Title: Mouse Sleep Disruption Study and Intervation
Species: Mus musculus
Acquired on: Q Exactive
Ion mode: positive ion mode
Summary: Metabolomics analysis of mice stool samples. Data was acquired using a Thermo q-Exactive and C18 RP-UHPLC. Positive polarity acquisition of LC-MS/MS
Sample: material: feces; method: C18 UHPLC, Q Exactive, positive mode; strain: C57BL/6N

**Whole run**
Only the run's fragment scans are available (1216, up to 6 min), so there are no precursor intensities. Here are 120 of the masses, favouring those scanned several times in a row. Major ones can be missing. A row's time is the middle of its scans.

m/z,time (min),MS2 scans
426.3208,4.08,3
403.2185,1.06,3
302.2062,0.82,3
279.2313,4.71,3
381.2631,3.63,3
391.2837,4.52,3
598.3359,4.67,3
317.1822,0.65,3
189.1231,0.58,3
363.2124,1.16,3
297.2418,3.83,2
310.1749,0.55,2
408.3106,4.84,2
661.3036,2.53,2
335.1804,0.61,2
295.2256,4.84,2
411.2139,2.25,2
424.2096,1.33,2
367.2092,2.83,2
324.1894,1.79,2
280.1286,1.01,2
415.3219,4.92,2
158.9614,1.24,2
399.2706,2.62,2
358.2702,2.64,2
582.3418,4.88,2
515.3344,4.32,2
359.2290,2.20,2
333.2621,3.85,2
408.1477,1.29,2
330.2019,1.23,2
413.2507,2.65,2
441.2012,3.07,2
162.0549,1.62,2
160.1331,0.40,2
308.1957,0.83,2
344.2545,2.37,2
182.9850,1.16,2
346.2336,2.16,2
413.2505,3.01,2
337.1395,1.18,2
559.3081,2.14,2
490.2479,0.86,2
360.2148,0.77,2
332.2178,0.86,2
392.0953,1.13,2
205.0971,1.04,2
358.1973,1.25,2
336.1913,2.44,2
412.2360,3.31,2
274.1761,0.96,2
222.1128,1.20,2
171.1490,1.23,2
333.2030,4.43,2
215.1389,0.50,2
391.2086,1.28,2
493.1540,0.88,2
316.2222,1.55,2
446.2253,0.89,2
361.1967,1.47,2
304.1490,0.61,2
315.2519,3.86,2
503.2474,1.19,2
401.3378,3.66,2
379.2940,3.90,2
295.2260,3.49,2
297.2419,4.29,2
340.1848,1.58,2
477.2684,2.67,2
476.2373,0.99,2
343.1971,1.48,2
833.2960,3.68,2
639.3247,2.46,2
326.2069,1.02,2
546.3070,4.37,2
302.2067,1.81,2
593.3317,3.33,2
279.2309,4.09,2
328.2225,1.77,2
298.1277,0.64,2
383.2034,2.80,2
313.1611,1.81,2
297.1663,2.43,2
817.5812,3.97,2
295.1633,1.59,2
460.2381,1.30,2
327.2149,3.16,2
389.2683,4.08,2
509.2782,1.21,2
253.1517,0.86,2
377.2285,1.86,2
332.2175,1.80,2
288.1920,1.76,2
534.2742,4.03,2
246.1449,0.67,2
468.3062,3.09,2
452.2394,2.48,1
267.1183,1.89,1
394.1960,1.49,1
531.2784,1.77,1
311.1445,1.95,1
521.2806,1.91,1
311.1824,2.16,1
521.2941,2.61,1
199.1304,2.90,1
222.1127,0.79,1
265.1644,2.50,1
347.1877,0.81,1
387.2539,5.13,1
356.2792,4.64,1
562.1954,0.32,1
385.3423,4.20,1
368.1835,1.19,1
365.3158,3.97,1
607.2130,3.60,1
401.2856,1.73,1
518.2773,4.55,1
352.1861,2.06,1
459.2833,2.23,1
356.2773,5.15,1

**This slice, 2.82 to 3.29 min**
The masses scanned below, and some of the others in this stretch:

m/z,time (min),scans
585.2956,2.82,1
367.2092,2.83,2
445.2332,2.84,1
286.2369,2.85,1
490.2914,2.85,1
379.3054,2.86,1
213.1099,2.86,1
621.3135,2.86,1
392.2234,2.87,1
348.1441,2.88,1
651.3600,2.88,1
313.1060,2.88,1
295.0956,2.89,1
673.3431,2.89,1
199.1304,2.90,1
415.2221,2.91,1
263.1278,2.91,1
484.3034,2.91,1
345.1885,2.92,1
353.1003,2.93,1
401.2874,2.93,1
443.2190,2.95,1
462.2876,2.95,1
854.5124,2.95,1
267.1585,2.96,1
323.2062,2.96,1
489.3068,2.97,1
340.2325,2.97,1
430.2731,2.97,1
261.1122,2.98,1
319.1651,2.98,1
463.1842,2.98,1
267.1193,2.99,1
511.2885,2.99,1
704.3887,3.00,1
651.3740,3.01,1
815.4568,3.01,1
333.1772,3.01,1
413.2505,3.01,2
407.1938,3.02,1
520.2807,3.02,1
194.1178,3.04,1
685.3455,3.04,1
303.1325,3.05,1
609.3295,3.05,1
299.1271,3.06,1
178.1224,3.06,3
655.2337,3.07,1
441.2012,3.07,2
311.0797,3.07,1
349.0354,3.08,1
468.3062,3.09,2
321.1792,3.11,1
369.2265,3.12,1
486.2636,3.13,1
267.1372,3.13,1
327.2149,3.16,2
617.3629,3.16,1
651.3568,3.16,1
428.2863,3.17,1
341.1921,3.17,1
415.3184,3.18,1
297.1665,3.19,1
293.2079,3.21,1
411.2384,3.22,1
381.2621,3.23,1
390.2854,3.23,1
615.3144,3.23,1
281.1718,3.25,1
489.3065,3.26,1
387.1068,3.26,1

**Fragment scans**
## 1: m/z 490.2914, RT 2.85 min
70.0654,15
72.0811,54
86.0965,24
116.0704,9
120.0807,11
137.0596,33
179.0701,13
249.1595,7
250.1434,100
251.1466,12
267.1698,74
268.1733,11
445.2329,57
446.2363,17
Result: Mass differences fit C2H7N to 445.2329. Fragment formulas: 445.2329 C24H33N2O6+, 267.1698 C14H23N2O3+, 250.1434 C14H20NO3+, 72.0811 C4H10N+. Tentative composition C26H40N3O6+.

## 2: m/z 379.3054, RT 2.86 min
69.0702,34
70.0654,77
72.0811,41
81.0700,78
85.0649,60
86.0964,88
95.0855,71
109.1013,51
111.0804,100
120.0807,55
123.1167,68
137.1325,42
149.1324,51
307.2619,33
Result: Small ions: 123.1167 C9H15+, 95.0855 C7H11+, 86.0964 C5H12N+, 81.0700 C6H9+, 70.0654 C4H8N+. Commonly read as 86.0964 (leucine or isoleucine immonium), 70.0654 (proline immonium), though other structures fit. Tentative formulas, best first: C21H39N4O2+, score 0.18.

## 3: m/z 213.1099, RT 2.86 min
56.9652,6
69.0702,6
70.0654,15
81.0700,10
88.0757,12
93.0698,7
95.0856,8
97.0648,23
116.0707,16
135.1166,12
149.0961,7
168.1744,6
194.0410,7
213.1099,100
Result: Small ions: 88.0757 C4H10NO+, 70.0654 C4H8N+, 69.0702 C5H9+. Commonly read as 70.0654 (proline immonium), though other structures fit.

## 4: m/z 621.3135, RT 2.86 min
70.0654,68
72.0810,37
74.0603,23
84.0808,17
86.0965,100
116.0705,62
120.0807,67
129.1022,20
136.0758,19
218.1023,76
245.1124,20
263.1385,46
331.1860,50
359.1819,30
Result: Small ions: 120.0807 C8H10N+, 116.0705 C5H10NO2+, 86.0965 C5H12N+, 72.0810 C4H10N+, 70.0654 C4H8N+. Commonly read as 120.0807 (phenylalanine immonium), 86.0965 (leucine or isoleucine immonium), 70.0654 (proline immonium), though other structures fit.

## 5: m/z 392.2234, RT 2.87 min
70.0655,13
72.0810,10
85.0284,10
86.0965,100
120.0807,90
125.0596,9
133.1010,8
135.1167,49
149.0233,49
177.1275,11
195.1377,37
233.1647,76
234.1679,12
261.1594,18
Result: Tentative composition C16H35NNaO8+. Another ion of the same compound would help confirm this.

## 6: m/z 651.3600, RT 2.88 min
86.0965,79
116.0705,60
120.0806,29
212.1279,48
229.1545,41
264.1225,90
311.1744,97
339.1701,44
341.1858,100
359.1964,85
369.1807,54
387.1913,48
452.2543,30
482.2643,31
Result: Peaks explained: 341.1858 C20H25N2O3+, 311.1744 C19H23N2O2+. Tentative composition C32H51N4O10+.

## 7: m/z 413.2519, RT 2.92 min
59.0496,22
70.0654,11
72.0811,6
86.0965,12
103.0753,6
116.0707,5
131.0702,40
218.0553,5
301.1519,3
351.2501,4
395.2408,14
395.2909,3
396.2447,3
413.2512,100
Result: Mass differences fit H2O to 395.2408. Small ions: 116.0707 C5H10NO2+, 86.0965 C5H12N+, 72.0811 C4H10N+, 70.0654 C4H8N+, 59.0496 C3H7O+. Commonly read as 86.0965 (leucine or isoleucine immonium), 70.0654 (proline immonium), though other structures fit.

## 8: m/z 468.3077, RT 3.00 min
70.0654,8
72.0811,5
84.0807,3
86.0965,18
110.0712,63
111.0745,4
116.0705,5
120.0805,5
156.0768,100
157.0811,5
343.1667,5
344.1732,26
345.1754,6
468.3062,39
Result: Ion C24H42N3O6+, likely [M+H]+ of C24H41N3O6; structure open. Class: Carboxylic acids and derivatives. A better scan would help confirm this.

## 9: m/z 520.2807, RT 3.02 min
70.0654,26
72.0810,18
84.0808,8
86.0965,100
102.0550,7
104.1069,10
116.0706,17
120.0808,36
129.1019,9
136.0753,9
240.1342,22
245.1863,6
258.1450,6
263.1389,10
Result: Small ions: 120.0808 C8H10N+, 116.0706 C5H10NO2+, 86.0965 C5H12N+, 72.0810 C4H10N+, 70.0654 C4H8N+. Commonly read as 120.0808 (phenylalanine immonium), 86.0965 (leucine or isoleucine immonium), 70.0654 (proline immonium), though other structures fit.

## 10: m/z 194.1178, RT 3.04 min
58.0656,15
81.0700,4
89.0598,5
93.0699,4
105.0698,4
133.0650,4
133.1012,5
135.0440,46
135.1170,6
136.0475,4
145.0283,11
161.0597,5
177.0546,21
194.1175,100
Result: Mass differences fit C3H9N to 135.0440. Fragments: 135.1170 C10H15+, 135.0440 C8H7O2+, 58.0656 C3H8N+. Tentative composition C11H16NO2+.
Structure candidates for C11H16NO2 [M]+, most likely first: (4-carboxyphenyl)methyl-trimethylazanium, C[N+](C)(C)Cc1ccc(C(=O)O)cc1 (0.16); something else (0.84)

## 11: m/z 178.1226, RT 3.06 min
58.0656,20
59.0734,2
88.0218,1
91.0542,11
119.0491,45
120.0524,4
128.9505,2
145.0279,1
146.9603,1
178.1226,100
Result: Peaks explained: 119.0491 C8H7O+, 91.0542 C7H7+, 58.0656 C3H8N+. Ion formula C11H16NO+; adduct and structure open. Class: Benzene and substituted derivatives.
Structure candidates for C11H16NO [M]+, most likely first: (3-formylphenyl)methyl-trimethylazanium, C[N+](C)(C)Cc1cccc(C=O)c1 (0.34); (2-formylphenyl)methyl-trimethylazanium, C[N+](C)(C)Cc1ccccc1C=O (0.27); trimethyl(phenacyl)azanium, C[N+](C)(C)CC(=O)c1ccccc1 (0.16); (4-formylphenyl)methyl-trimethylazanium, C[N+](C)(C)Cc1ccc(C=O)cc1 (0.04); something else (0.19)

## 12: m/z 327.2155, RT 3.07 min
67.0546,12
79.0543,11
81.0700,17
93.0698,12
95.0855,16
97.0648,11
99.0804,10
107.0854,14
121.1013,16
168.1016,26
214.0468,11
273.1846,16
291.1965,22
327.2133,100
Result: Mass differences fit 2 H2O to 291.1965, 3 H2O to 273.1846. Small ions: 121.1013 C9H13+, 107.0854 C8H11+, 95.0855 C7H11+, 81.0700 C6H9+, 67.0546 C5H7+.

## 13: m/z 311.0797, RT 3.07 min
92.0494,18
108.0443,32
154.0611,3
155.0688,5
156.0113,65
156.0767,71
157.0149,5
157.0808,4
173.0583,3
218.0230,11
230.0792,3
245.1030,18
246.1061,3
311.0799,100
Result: Assigned product ions: 156.0767 C6H10N3O2+, 156.0113 C6H6NO2S+, 108.0443 C6H6NO+. Level 2: Sulfadimethoxine | C12H14N4O4S | [M+H]+ | COc1cc(NS(=O)(=O)c2ccc(N)cc2)nc(OC)n1 Alternative with the same formula: Sulfadoxine (COc1ncnc(NS(=O)(=O)c2ccc(N)cc2)c1OC). Compound class: Benzene and substituted derivatives.

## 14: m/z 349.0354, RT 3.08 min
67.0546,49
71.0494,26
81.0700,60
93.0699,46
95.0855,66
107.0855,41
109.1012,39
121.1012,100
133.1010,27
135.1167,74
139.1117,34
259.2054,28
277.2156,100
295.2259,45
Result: Appears at about the same time as scan 13, and the two masses fit one molecule, C12H14N4O4S, as [M+H]+ there and [M+K]+ here. Without that clue: Small ions: 135.1167 C10H15+, 121.1012 C9H13+, 95.0855 C7H11+, 81.0700 C6H9+, 67.0546 C5H7+.

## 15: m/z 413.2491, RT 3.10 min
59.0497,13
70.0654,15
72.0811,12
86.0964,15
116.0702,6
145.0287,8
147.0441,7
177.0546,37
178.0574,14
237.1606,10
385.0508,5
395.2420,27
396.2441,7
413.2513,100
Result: Small ions: 116.0702 C5H10NO2+, 86.0964 C5H12N+, 72.0811 C4H10N+, 70.0654 C4H8N+, 59.0497 C3H7O+. Commonly read as 86.0964 (leucine or isoleucine immonium), 70.0654 (proline immonium), though other structures fit.

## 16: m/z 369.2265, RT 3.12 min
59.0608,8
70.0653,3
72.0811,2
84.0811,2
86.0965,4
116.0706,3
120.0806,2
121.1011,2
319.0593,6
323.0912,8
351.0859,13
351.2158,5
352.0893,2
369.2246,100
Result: Mass differences fit H2O to 351.2158. Small ions: 121.1011 C9H13+, 116.0706 C5H10NO2+, 86.0965 C5H12N+, 70.0653 C4H8N+, 59.0608 C2H7N2+. Commonly read as 86.0965 (leucine or isoleucine immonium), 70.0653 (proline immonium), though other structures fit.

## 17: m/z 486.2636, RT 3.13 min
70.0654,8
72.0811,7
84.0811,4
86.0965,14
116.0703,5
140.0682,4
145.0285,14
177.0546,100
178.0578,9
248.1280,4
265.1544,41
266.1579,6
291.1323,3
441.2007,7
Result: Small ions: 86.0965 C5H12N+, 72.0811 C4H10N+, 70.0654 C4H8N+.

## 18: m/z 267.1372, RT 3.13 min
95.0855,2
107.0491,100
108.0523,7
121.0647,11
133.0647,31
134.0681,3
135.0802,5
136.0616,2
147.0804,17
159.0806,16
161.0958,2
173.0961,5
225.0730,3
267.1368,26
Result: Fragment formulas: 173.0961 C12H13O+, 159.0806 C11H11O+, 147.0804 C10H11O+, 133.0647 C9H9O+, 121.0647 C8H9O+, 107.0491 C7H7O+. Ion C18H19O2+, likely [M+H]+ of C18H18O2; structure open.
Structure candidates for C18H18O2 [M+H]+, most likely first: 4b,5,6,10b,11,12-hexahydrochrysene-2,8-diol, Oc1ccc2c(c1)CCC1c3ccc(O)cc3CCC21 (0.08); Oc1ccc2c(c1)CCC1(C2)Cc2ccc(O)cc2C1 (0.05); Oc1ccc2c(c1)CC1(CC2)Cc2ccc(O)cc2C1 (0.04); something else (0.83)

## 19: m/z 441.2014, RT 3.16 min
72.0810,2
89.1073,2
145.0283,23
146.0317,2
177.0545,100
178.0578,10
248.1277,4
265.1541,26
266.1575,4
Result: Assigned ions: 265.1541 C14H21N2O3+, 248.1277 C14H18NO3+, 177.0545 C10H9O3+, 145.0283 C9H5O2+. [M+H]+ of Diferuloyl putrescine (C24H28N2O6); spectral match. COc1cc(C=CC(=O)NCCCCNC(=O)C=Cc2ccc(O)c(OC)c2)ccc1O Stereochemistry is not determined. Belongs to Benzenoids > Phenols.

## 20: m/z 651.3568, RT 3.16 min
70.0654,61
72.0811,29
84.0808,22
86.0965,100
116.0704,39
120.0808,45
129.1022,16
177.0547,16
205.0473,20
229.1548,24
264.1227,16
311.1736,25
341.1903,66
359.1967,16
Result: Tentative composition C32H51N4O10+. A better scan would help confirm this.

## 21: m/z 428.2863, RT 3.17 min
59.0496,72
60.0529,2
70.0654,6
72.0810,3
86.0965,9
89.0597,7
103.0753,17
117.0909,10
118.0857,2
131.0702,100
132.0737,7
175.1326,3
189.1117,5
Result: Fragment formulas: 131.0702 C6H11O3+, 103.0753 C5H11O2+, 59.0496 C3H7O+. Ion C19H42NO9+, likely [M+NH4]+ of C19H38O9; structure open.

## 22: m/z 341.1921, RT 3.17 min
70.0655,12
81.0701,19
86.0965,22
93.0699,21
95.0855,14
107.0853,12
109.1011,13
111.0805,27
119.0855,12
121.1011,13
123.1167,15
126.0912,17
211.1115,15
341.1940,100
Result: Small ions: 123.1167 C9H15+, 95.0855 C7H11+, 93.0699 C7H9+, 86.0965 C5H12N+, 81.0701 C6H9+. Commonly read as 86.0965 (leucine or isoleucine immonium), though other structures fit. Tentative formulas, best first: C13H29N2O8+, score 0.15.

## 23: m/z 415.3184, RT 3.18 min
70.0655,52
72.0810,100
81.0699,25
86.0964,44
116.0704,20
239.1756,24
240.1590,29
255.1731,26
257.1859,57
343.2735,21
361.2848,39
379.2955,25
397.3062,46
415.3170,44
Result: Peaks explained: 257.1859 C13H25N2O3+, 72.0810 C4H10N+, 70.0655 C4H8N+. Ion C22H43N2O5+, likely [M+H]+ of C22H42N2O5; structure open.

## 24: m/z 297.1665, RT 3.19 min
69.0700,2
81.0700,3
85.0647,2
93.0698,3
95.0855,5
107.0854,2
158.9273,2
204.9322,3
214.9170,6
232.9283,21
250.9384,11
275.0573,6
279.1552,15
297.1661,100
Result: Mass differences fit H2O to 279.1552. Assigned ions: 279.1552 C14H24NaO4+, 95.0855 C7H11+, 93.0698 C7H9+, 81.0700 C6H9+. Ion C14H26NaO5+, likely [M+Na]+ of C14H26O5; structure open.

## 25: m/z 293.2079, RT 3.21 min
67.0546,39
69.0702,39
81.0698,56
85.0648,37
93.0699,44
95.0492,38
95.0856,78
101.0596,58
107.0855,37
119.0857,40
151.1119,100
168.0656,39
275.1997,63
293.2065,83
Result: Small ions: 95.0856 C7H11+, 93.0699 C7H9+, 81.0698 C6H9+, 69.0702 C5H9+, 67.0546 C5H7+.

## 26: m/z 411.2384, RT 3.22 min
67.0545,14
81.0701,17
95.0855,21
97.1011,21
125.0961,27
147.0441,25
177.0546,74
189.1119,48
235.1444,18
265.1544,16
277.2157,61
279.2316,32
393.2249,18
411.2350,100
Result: Tentative formulas, best first: C23H31N4O3+, score 0.57. The first would be C23H30N4O3 as [M+H]+. Under C23H31N4O3+: peaks explained: 177.0546 C10H9O3+, 147.0441 C9H7O2+, 125.0961 C8H13O+.

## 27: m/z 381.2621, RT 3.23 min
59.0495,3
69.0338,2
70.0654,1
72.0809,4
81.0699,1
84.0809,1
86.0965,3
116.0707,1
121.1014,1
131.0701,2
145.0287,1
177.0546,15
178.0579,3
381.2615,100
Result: Small ions: 86.0965 C5H12N+, 81.0699 C6H9+, 72.0809 C4H10N+, 70.0654 C4H8N+, 59.0495 C3H7O+. Commonly read as 86.0965 (leucine or isoleucine immonium), though other structures fit.

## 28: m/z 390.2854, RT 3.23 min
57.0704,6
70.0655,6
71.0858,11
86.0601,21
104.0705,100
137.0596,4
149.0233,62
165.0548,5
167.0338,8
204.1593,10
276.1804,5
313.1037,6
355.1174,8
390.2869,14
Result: Small ions: 104.0705 C4H10NO2+, 86.0601 C4H8NO+, 71.0858 C5H11+, 70.0655 C4H8N+, 57.0704 C4H9+.

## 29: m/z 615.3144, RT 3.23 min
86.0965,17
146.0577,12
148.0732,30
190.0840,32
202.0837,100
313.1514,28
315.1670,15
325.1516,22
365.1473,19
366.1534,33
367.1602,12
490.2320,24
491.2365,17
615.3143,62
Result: Tentatively Urobilinogen, CCC1=C(C)C(Cc2[nH]c(Cc3[nH]c(CC4NC(=O)C(C)=C4CC)c(C)c3CCC(=O)O)c(CCC(=O)O)c2C)NC1=O (C33H44N4O6, [M+Na]+). Class: Tetrapyrroles and derivatives.
Structure candidates for C33H44N4O6 [M+Na]+, most likely first: Urobilinogen, CCC1=C(C)C(Cc2[nH]c(Cc3[nH]c(CC4NC(=O)C(C)=C4CC)c(C)c3CCC(=O)O)c(CCC(=O)O)c2C)NC1=O (0.64); CCC1=C(C)C(Cc2[nH]c(Cc3[nH]c(CC4NC(=O)C(CC)=C4C)c(C)c3CCC(=O)O)c(CCC(=O)O)c2C)NC1=O (0.04); something else (0.32)

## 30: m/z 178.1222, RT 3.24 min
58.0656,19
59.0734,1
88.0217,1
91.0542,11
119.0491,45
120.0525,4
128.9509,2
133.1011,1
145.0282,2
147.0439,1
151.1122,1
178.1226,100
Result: Fragment formulas: 119.0491 C8H7O+, 91.0542 C7H7+, 58.0656 C3H8N+. Ion formula C11H16NO+; adduct and structure open. Class: Benzene and substituted derivatives.
Structure candidates for C11H16NO [M]+, most likely first: (3-formylphenyl)methyl-trimethylazanium, C[N+](C)(C)Cc1cccc(C=O)c1 (0.34); (2-formylphenyl)methyl-trimethylazanium, C[N+](C)(C)Cc1ccccc1C=O (0.27); trimethyl(phenacyl)azanium, C[N+](C)(C)CC(=O)c1ccccc1 (0.16); (4-formylphenyl)methyl-trimethylazanium, C[N+](C)(C)Cc1ccc(C=O)cc1 (0.04); something else (0.19)

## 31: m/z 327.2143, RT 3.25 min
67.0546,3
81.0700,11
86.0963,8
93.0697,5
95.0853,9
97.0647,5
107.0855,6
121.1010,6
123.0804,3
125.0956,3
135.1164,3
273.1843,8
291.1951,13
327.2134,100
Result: Mass differences fit 2 H2O to 291.1951, 3 H2O to 273.1843. Small ions: 121.1010 C9H13+, 107.0855 C8H11+, 95.0853 C7H11+, 86.0963 C5H12N+, 81.0700 C6H9+. Commonly read as 86.0963 (leucine or isoleucine immonium), though other structures fit.

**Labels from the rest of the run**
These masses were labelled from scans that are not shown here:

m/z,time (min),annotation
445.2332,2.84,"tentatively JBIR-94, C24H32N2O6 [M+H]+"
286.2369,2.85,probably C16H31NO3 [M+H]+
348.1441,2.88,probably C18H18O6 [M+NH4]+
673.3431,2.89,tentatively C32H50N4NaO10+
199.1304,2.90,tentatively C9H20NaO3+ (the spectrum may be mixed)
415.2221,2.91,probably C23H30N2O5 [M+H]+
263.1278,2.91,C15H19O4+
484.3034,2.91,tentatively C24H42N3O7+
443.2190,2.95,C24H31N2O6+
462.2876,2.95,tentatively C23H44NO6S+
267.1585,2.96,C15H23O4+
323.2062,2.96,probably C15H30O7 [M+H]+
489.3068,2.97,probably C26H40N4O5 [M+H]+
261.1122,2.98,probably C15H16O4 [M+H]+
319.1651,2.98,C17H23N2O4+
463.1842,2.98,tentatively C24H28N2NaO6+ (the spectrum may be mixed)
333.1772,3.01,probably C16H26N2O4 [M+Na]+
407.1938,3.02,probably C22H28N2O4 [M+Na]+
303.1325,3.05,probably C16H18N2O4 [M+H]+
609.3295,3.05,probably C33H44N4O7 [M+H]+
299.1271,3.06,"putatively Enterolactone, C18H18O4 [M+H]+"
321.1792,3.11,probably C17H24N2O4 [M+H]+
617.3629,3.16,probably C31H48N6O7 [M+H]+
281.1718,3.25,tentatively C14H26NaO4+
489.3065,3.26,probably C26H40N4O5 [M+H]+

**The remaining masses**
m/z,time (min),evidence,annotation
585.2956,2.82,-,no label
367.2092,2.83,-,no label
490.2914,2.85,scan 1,tentatively C26H40N3O6+
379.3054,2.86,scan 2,no label
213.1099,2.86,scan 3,no label
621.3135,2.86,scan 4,no label
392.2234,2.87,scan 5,tentatively C16H35NNaO8+
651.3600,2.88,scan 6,tentatively C32H51N4O10+
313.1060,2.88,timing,probably [M+H-H2O]+ of the molecule that gives 348.1441 (C18H18O6)
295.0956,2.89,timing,probably [M+H-2H2O]+ of the molecule that gives 348.1441 (C18H18O6)
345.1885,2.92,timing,probably [M+Na]+ of the molecule that gives 323.2062 (C15H30O7)
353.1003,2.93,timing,probably [M+Na]+ of the molecule that gives 348.1441 (C18H18O6)
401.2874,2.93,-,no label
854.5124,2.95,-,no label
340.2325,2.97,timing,probably [M+NH4]+ of the molecule that gives 323.2062 (C15H30O7)
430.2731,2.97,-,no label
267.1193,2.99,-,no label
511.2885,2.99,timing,probably [M+Na]+ of the molecule that gives 489.3068 (C26H40N4O5)
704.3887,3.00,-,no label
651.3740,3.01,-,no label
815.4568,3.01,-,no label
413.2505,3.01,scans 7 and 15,no label
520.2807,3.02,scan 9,no label
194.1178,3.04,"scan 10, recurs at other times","tentatively C11H16NO2+ (perhaps background, or a peak's tail)"
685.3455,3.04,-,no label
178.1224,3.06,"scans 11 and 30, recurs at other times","C11H16NO+ (perhaps background, or a peak's tail)"
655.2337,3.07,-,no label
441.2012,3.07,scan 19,"putatively Diferuloyl putrescine, C24H28N2O6 [M+H]+"
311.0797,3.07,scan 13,"putatively Sulfadimethoxine or an isomer, C12H14N4O4S [M+H]+, often an added standard"
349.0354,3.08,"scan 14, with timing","probably [M+K]+ of the molecule that gives 311.0797 (putatively Sulfadimethoxine or an isomer), often an added standard"
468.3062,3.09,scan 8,probably C24H41N3O6 [M+H]+
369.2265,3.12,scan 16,no label
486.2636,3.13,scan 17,no label
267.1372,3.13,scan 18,probably C18H18O2 [M+H]+
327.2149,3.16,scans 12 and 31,no label
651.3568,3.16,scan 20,tentatively C32H51N4O10+
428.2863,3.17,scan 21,probably C19H38O9 [M+NH4]+
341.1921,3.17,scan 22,no label
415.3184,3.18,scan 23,probably C22H42N2O5 [M+H]+
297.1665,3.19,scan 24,probably C14H26O5 [M+Na]+
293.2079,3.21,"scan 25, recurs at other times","no label (perhaps background, or a peak's tail)"
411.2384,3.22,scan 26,no label
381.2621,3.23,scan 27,no label
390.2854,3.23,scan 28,no label
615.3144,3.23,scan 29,"tentatively Urobilinogen, C33H44N4O6 [M+Na]+"
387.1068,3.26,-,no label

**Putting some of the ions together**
- At 2.88 min, 4 masses probably come from one molecule, C18H18O6: 348.1441 [M+NH4]+, 353.1003 [M+Na]+, 313.1060 [M+H-H2O]+ and 295.0956 [M+H-2H2O]+.
- At 2.96 min, 3 masses probably come from one molecule, C15H30O7: 323.2062 [M+H]+, 345.1885 [M+Na]+ and 340.2325 [M+NH4]+.
- At 2.97 min, 2 masses probably come from one molecule, C26H40N4O5: 489.3068 [M+H]+ and 511.2885 [M+Na]+.
- At 3.07 min, 2 masses probably come from one molecule, putatively Sulfadimethoxine or an isomer (C12H14N4O4S), often an added standard: 311.0797 [M+H]+ and 349.0354 [M+K]+.